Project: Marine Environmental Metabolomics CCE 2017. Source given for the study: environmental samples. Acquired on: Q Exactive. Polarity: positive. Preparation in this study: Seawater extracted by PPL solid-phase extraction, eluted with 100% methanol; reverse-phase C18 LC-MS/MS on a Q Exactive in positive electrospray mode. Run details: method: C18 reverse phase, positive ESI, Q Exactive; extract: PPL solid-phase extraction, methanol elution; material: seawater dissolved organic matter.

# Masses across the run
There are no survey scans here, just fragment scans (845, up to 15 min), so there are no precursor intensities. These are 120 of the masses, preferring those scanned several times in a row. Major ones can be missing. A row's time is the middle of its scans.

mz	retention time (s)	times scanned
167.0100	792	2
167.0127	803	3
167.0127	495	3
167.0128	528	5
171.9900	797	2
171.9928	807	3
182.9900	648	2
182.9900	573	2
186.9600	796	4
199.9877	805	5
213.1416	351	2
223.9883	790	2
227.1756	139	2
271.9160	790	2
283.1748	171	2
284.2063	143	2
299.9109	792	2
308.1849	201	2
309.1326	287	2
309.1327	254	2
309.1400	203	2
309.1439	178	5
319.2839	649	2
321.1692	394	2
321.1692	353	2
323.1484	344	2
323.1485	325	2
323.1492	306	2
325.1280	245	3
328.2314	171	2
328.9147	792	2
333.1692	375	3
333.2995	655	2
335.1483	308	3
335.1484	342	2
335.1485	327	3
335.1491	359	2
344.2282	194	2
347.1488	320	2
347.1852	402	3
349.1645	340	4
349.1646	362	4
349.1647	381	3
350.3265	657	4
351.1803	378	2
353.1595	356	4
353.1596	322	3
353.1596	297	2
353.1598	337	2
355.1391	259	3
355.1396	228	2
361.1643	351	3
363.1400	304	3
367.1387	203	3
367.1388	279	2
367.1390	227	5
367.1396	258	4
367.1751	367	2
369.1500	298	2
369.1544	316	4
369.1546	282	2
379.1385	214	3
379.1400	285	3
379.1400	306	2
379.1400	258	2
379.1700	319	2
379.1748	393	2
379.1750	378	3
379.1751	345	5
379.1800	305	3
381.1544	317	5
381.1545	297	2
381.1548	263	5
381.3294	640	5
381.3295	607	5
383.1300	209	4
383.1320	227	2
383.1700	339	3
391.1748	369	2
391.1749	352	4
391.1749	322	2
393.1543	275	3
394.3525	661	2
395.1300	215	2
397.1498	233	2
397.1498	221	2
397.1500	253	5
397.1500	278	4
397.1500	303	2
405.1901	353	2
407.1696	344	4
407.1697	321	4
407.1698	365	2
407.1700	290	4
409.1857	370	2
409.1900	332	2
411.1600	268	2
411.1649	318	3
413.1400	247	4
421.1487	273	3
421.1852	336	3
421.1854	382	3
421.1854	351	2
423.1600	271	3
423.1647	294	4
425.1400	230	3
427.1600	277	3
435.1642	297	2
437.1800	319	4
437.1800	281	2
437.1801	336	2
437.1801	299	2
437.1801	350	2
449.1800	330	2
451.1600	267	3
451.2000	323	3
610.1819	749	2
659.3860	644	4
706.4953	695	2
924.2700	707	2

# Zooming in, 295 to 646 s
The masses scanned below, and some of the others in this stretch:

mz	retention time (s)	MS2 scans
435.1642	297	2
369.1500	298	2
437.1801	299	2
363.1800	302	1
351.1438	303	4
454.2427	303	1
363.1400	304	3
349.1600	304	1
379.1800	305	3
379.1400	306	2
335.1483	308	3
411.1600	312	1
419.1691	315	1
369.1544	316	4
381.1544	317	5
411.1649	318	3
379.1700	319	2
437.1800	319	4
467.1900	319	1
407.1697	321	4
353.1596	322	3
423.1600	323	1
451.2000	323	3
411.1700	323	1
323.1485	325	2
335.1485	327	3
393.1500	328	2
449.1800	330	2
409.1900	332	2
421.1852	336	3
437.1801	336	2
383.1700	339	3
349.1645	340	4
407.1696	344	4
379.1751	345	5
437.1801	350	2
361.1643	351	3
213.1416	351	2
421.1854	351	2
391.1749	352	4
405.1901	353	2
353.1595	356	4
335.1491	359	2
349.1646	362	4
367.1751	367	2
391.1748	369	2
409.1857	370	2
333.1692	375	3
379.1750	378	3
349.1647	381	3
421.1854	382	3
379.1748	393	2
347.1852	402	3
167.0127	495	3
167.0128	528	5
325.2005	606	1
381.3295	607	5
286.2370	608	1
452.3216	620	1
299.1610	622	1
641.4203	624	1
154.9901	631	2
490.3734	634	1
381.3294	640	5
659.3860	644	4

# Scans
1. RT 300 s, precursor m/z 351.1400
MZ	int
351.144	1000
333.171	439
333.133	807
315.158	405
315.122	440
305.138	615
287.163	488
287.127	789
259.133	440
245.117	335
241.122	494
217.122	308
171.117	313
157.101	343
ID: Probably not a sample metabolite as such: calcium adduct ion, CaC18H28O2Cl+.

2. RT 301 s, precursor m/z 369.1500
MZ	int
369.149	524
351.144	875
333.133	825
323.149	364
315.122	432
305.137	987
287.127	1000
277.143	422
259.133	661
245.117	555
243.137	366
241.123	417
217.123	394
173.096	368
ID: No formula scored well. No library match.

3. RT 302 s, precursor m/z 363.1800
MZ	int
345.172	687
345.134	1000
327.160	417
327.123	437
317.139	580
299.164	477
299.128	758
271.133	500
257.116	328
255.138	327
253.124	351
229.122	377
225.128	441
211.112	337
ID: Losses from the precursor: 2 H2O to 327.160, C2H6O to 317.139, CH2O2 + H2O to 299.164. No formula scored well. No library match.

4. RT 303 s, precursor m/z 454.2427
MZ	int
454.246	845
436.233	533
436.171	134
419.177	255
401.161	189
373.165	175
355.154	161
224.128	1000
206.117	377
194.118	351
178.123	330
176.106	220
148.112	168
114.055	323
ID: Tentative composition C23H36NO8+. A better scan would help confirm this.
Peak assignments: 114.055 = C5H8NO2+; 148.112 = C10H14N+; 176.106 = C11H14NO+; 178.123 = C11H16NO+; 194.118 = C11H16NO2+; 206.117 = C12H16NO2+; 224.128 = C12H18NO3+; 355.154 = C21H23O5+; 373.165 = C21H25O6+; 436.233 = C23H34NO7+ (H2O lost); 454.246 = C23H36NO8+ (precursor)

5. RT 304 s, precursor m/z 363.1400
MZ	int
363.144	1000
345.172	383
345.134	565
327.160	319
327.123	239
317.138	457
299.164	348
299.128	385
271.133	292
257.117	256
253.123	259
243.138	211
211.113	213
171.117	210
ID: Fragments with one fitting formula: 171.117 C13H15+. No formula scored well. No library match.

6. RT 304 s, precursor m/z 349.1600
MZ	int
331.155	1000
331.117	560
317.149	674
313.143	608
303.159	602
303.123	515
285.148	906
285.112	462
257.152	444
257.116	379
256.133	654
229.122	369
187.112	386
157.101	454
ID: Fragments with one fitting formula: 157.101 C12H13+. No formula scored well. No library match.

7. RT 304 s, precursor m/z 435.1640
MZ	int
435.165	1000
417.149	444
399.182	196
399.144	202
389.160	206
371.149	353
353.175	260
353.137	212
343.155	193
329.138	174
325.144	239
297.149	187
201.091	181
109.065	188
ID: Tentative composition C22H27O9+.
Peak assignments: 109.065 = C7H9O+; 201.091 = C13H13O2+; 297.149 = C19H21O3+; 325.144 = C20H21O4+; 329.138 = C19H21O5+; 343.155 = C20H23O5+ (C2H4O4 lost); 353.137 = C21H21O5+; 371.149 = C21H23O6+ (CH2O2 + H2O lost); 389.160 = C21H25O7+ (CH2O2 lost); 399.144 = C22H23O7+ (2 H2O lost); 435.165 = C22H27O9+ (precursor)

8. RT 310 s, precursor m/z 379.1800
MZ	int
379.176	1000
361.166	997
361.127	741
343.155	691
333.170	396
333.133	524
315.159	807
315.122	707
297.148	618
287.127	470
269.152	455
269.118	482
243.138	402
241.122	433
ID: Probably not a sample metabolite as such: calcium adduct ion, CaC16H34NO4Cl+.

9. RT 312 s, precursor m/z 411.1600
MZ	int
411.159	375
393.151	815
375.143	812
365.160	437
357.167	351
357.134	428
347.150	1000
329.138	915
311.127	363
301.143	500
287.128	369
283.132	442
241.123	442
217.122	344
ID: Likely metal adduct ion.

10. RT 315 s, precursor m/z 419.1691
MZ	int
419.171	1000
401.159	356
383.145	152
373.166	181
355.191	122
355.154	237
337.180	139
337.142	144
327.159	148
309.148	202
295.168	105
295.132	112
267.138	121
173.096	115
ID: Likely metal adduct ion.

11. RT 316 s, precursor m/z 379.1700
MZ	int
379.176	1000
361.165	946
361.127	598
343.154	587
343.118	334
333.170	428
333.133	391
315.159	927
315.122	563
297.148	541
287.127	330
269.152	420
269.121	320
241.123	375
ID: Probably not a sample metabolite as such: calcium adduct ion, CaC15H33NO5S+.

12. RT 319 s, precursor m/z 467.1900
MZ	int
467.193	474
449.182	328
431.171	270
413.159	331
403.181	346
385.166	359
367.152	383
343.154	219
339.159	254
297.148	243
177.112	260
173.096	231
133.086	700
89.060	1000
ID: Tentative composition C23H31O10+.
Peak assignments: 89.060 = C4H9O2+; 133.086 = C6H13O3+; 173.096 = C12H13O+; 177.112 = C8H17O4+; 297.148 = C19H21O3+; 339.159 = C21H23O4+; 343.154 = C20H23O5+; 385.166 = C22H25O6+; 413.159 = C23H25O7+ (3 H2O lost); 431.171 = C23H27O8+ (2 H2O lost); 449.182 = C23H29O9+ (H2O lost); 467.193 = C23H31O10+ (precursor)

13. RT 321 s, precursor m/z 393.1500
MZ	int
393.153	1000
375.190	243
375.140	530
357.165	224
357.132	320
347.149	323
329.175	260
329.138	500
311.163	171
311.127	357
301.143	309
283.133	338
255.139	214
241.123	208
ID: Probably not a sample metabolite as such: calcium adduct ion, CaC15H31NO6S+.

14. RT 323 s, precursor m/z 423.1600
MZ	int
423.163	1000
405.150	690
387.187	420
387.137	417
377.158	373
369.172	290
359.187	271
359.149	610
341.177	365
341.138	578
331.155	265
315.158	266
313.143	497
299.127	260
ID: Probably not a sample metabolite as such: calcium adduct ion, CaC16H33NO7S+. A better scan would help confirm this.

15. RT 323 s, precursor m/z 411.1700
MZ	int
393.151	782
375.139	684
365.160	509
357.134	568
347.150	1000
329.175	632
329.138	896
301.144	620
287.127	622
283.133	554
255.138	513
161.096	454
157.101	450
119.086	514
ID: Probably not a sample metabolite as such: calcium adduct ion, CaC16H34NO6Cl+. A better scan would help confirm this.

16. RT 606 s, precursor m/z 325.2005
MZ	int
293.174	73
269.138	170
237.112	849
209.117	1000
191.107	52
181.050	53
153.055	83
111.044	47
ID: C18H29O5+; most likely C18H28O5 as [M+H]+. No structure assigned.
Peak assignments: 111.044 = C6H7O2+; 153.055 = C8H9O3+; 181.050 = C9H9O4+; 191.107 = C12H15O2+; 209.117 = C12H17O3+; 237.112 = C13H17O4+ (C5H12O lost); 269.138 = C14H21O5+ (C4H8 lost); 293.174 = C17H25O4+ (CH4O lost)

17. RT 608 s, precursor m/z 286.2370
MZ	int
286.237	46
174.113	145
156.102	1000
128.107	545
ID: C16H32NO3+; most likely C16H31NO3 as [M+H]+. No structure assigned.
Peak assignments: 128.107 = C7H14NO+; 156.102 = C8H14NO2+; 174.113 = C8H16NO3+; 286.237 = C16H32NO3+ (precursor)

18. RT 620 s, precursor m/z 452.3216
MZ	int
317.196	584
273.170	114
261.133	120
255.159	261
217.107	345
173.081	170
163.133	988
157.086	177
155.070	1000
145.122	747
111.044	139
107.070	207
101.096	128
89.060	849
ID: Likely Bis[2-(2-butoxyethoxy)ethyl] hexandioate, CCCCOCCOCCOC(=O)CCCCC(=O)OCCOCCOCCCC (C22H42O8, [M+NH4]+).
Peak assignments: 89.060 = C4H9O2+; 101.096 = C6H13O+ (piece *CCOCCCC); 107.070 = C4H11O3+; 111.044 = C6H7O2+; 145.122 = C8H17O2+ (piece *CCOCCOCCCC); 155.070 = C8H11O3+; 157.086 = C8H13O3+; 163.133 = C8H19O3+ (piece *OCCOCCOCCCC); 173.081 = C8H13O4+; 217.107 = C10H17O5+
Possible structures for C22H42O8 [M+NH4]+ (probability): Bis[2-(2-butoxyethoxy)ethyl] hexandioate, CCCCOCCOCCOC(=O)CCCCC(=O)OCCOCCOCCCC, p=70%; bis[2-(2-butoxyethoxy)ethyl] 2-propylpropanedioate, CCCCOCCOCCOC(=O)C(CCC)C(=O)OCCOCCOCCCC, p=3%; not listed, p=27%

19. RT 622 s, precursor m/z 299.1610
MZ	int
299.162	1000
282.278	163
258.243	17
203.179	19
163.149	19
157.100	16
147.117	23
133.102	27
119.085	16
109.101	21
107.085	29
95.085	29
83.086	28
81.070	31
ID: Composition C17H24NaO3+; not identified further. This ion alone may not settle the call.
Peak assignments: 81.070 = C6H9+; 83.086 = C6H11+; 95.085 = C7H11+; 107.085 = C8H11+; 109.101 = C8H13+; 119.085 = C9H11+; 133.102 = C10H13+; 147.117 = C11H15+; 157.100 = C12H13+; 163.149 = C12H19+; 203.179 = C15H23+ (C2HNaO3 lost); 299.162 = C17H24NaO3+ (precursor)

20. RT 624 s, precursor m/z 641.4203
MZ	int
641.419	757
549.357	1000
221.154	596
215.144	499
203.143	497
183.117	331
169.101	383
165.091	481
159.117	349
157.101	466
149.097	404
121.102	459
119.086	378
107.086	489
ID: Composition C42H57O5+; not identified further. Likely class: Prenol lipids.
Peak assignments: 107.086 = C8H11+; 119.086 = C9H11+; 121.102 = C9H13+; 149.097 = C10H13O+; 157.101 = C12H13+; 159.117 = C12H15+; 165.091 = C10H13O2+; 169.101 = C13H13+; 183.117 = C14H15+; 203.143 = C14H19O+; 215.144 = C15H19O+; 221.154 = C14H21O2+; 549.357 = C35H49O5+ (C7H8 lost); 641.419 = C42H57O5+ (precursor)
Possible structures for C42H58O6 [M+H-H2O]+ (probability): Fucoxanthin, CC(=O)OC1CC(C)(C)C(=C=CC(C)=CC=CC(C)=CC=CC=C(C)C=CC=C(C)C(=O)CC23OC2(C)CC(O)CC3(C)C)C(C)(O)C1, p=23%; not listed, p=77%

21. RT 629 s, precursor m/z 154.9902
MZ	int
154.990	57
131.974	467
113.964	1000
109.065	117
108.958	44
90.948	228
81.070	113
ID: Probably not a sample metabolite as such: iron adduct ion, FeC4H7N2O+.

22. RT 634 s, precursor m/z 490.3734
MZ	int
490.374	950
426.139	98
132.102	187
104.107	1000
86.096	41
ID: Likely LDGCC 16:0, CCCCCCCCCCCCCCCC(=O)OCC(O)COC(OCC[N+](C)(C)C)C(=O)[O-] or a close isomer (C26H51NO7, [M+H]+).
Peak assignments: 86.096 = C5H12N+; 104.107 = C5H14NO+; 132.102 = C6H14NO2+; 490.374 = C26H52NO7+ (precursor)

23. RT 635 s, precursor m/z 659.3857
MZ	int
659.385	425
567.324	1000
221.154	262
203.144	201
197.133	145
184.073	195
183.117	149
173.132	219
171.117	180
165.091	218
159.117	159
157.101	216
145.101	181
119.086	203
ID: Fragments with one fitting formula: 173.132 C13H17+, 171.117 C13H15+, 159.117 C12H15+, 157.101 C12H13+, 145.101 C11H13+, 119.086 C9H11+. Candidate ion formulas, none certain: C41H56O5P+, score 0.19. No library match.

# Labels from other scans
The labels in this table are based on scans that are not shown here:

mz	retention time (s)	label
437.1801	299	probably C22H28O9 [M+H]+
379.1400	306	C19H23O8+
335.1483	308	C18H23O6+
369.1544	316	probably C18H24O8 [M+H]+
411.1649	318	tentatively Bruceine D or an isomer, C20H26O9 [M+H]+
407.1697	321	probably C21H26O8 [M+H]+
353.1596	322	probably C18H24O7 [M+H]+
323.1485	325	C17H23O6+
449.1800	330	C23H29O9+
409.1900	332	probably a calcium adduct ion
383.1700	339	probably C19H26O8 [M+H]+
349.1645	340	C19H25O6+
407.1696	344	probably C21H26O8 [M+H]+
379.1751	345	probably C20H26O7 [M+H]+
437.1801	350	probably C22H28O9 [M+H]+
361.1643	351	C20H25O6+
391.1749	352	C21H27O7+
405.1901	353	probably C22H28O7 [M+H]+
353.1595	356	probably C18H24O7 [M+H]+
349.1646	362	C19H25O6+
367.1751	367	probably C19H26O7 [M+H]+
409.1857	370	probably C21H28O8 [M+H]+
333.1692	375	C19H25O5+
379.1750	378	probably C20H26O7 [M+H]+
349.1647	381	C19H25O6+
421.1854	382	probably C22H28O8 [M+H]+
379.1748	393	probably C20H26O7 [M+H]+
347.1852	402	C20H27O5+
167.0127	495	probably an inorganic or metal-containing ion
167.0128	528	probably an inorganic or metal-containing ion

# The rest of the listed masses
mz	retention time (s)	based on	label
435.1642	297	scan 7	tentatively C22H27O9+
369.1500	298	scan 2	not assigned
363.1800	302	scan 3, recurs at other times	not assigned (perhaps background, or a peak's tail)
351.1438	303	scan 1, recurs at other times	probably a calcium adduct ion (perhaps background, or a peak's tail)
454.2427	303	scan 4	tentatively C23H36NO8+
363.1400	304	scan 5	not assigned
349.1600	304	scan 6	not assigned
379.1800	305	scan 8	probably a calcium adduct ion
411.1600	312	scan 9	probably a metal adduct ion
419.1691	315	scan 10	probably a metal adduct ion
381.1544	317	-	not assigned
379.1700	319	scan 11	probably a calcium adduct ion
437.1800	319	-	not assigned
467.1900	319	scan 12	tentatively C23H31O10+
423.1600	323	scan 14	probably a calcium adduct ion
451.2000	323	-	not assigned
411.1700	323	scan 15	probably a calcium adduct ion
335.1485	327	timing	probably [M+H-H2O]+ of the molecule that gives 353.1596 (C18H24O7)
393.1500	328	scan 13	probably a calcium adduct ion
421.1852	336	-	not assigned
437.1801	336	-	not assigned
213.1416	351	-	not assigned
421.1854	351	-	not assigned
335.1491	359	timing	probably [M+H-H2O]+ of the molecule that gives 353.1595 (C18H24O7)
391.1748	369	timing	probably [M+H-H2O]+ of the molecule that gives 409.1857 (C21H28O8)
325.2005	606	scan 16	probably C18H28O5 [M+H]+
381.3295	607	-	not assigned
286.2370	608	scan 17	probably C16H31NO3 [M+H]+
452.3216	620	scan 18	likely Bis[2-(2-butoxyethoxy)ethyl] hexandioate, C22H42O8 [M+NH4]+, usually a lab contaminant
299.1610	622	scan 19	probably C17H24NaO3+
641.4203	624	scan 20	C42H57O5+
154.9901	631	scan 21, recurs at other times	probably an iron adduct ion (perhaps background, or a peak's tail)
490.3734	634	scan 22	likely LDGCC 16:0 or an isomer, C26H51NO7 [M+H]+
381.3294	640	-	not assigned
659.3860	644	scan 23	not assigned

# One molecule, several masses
- At 322 s, 2 masses probably come from one molecule, C18H24O7: 353.1596 [M+H]+ and 335.1485 [M+H-H2O]+.
- At 356 s, 2 masses probably come from one molecule, C18H24O7: 353.1595 [M+H]+ and 335.1491 [M+H-H2O]+.
- At 370 s, 2 masses probably come from one molecule, C21H28O8: 409.1857 [M+H]+ and 391.1748 [M+H-H2O]+.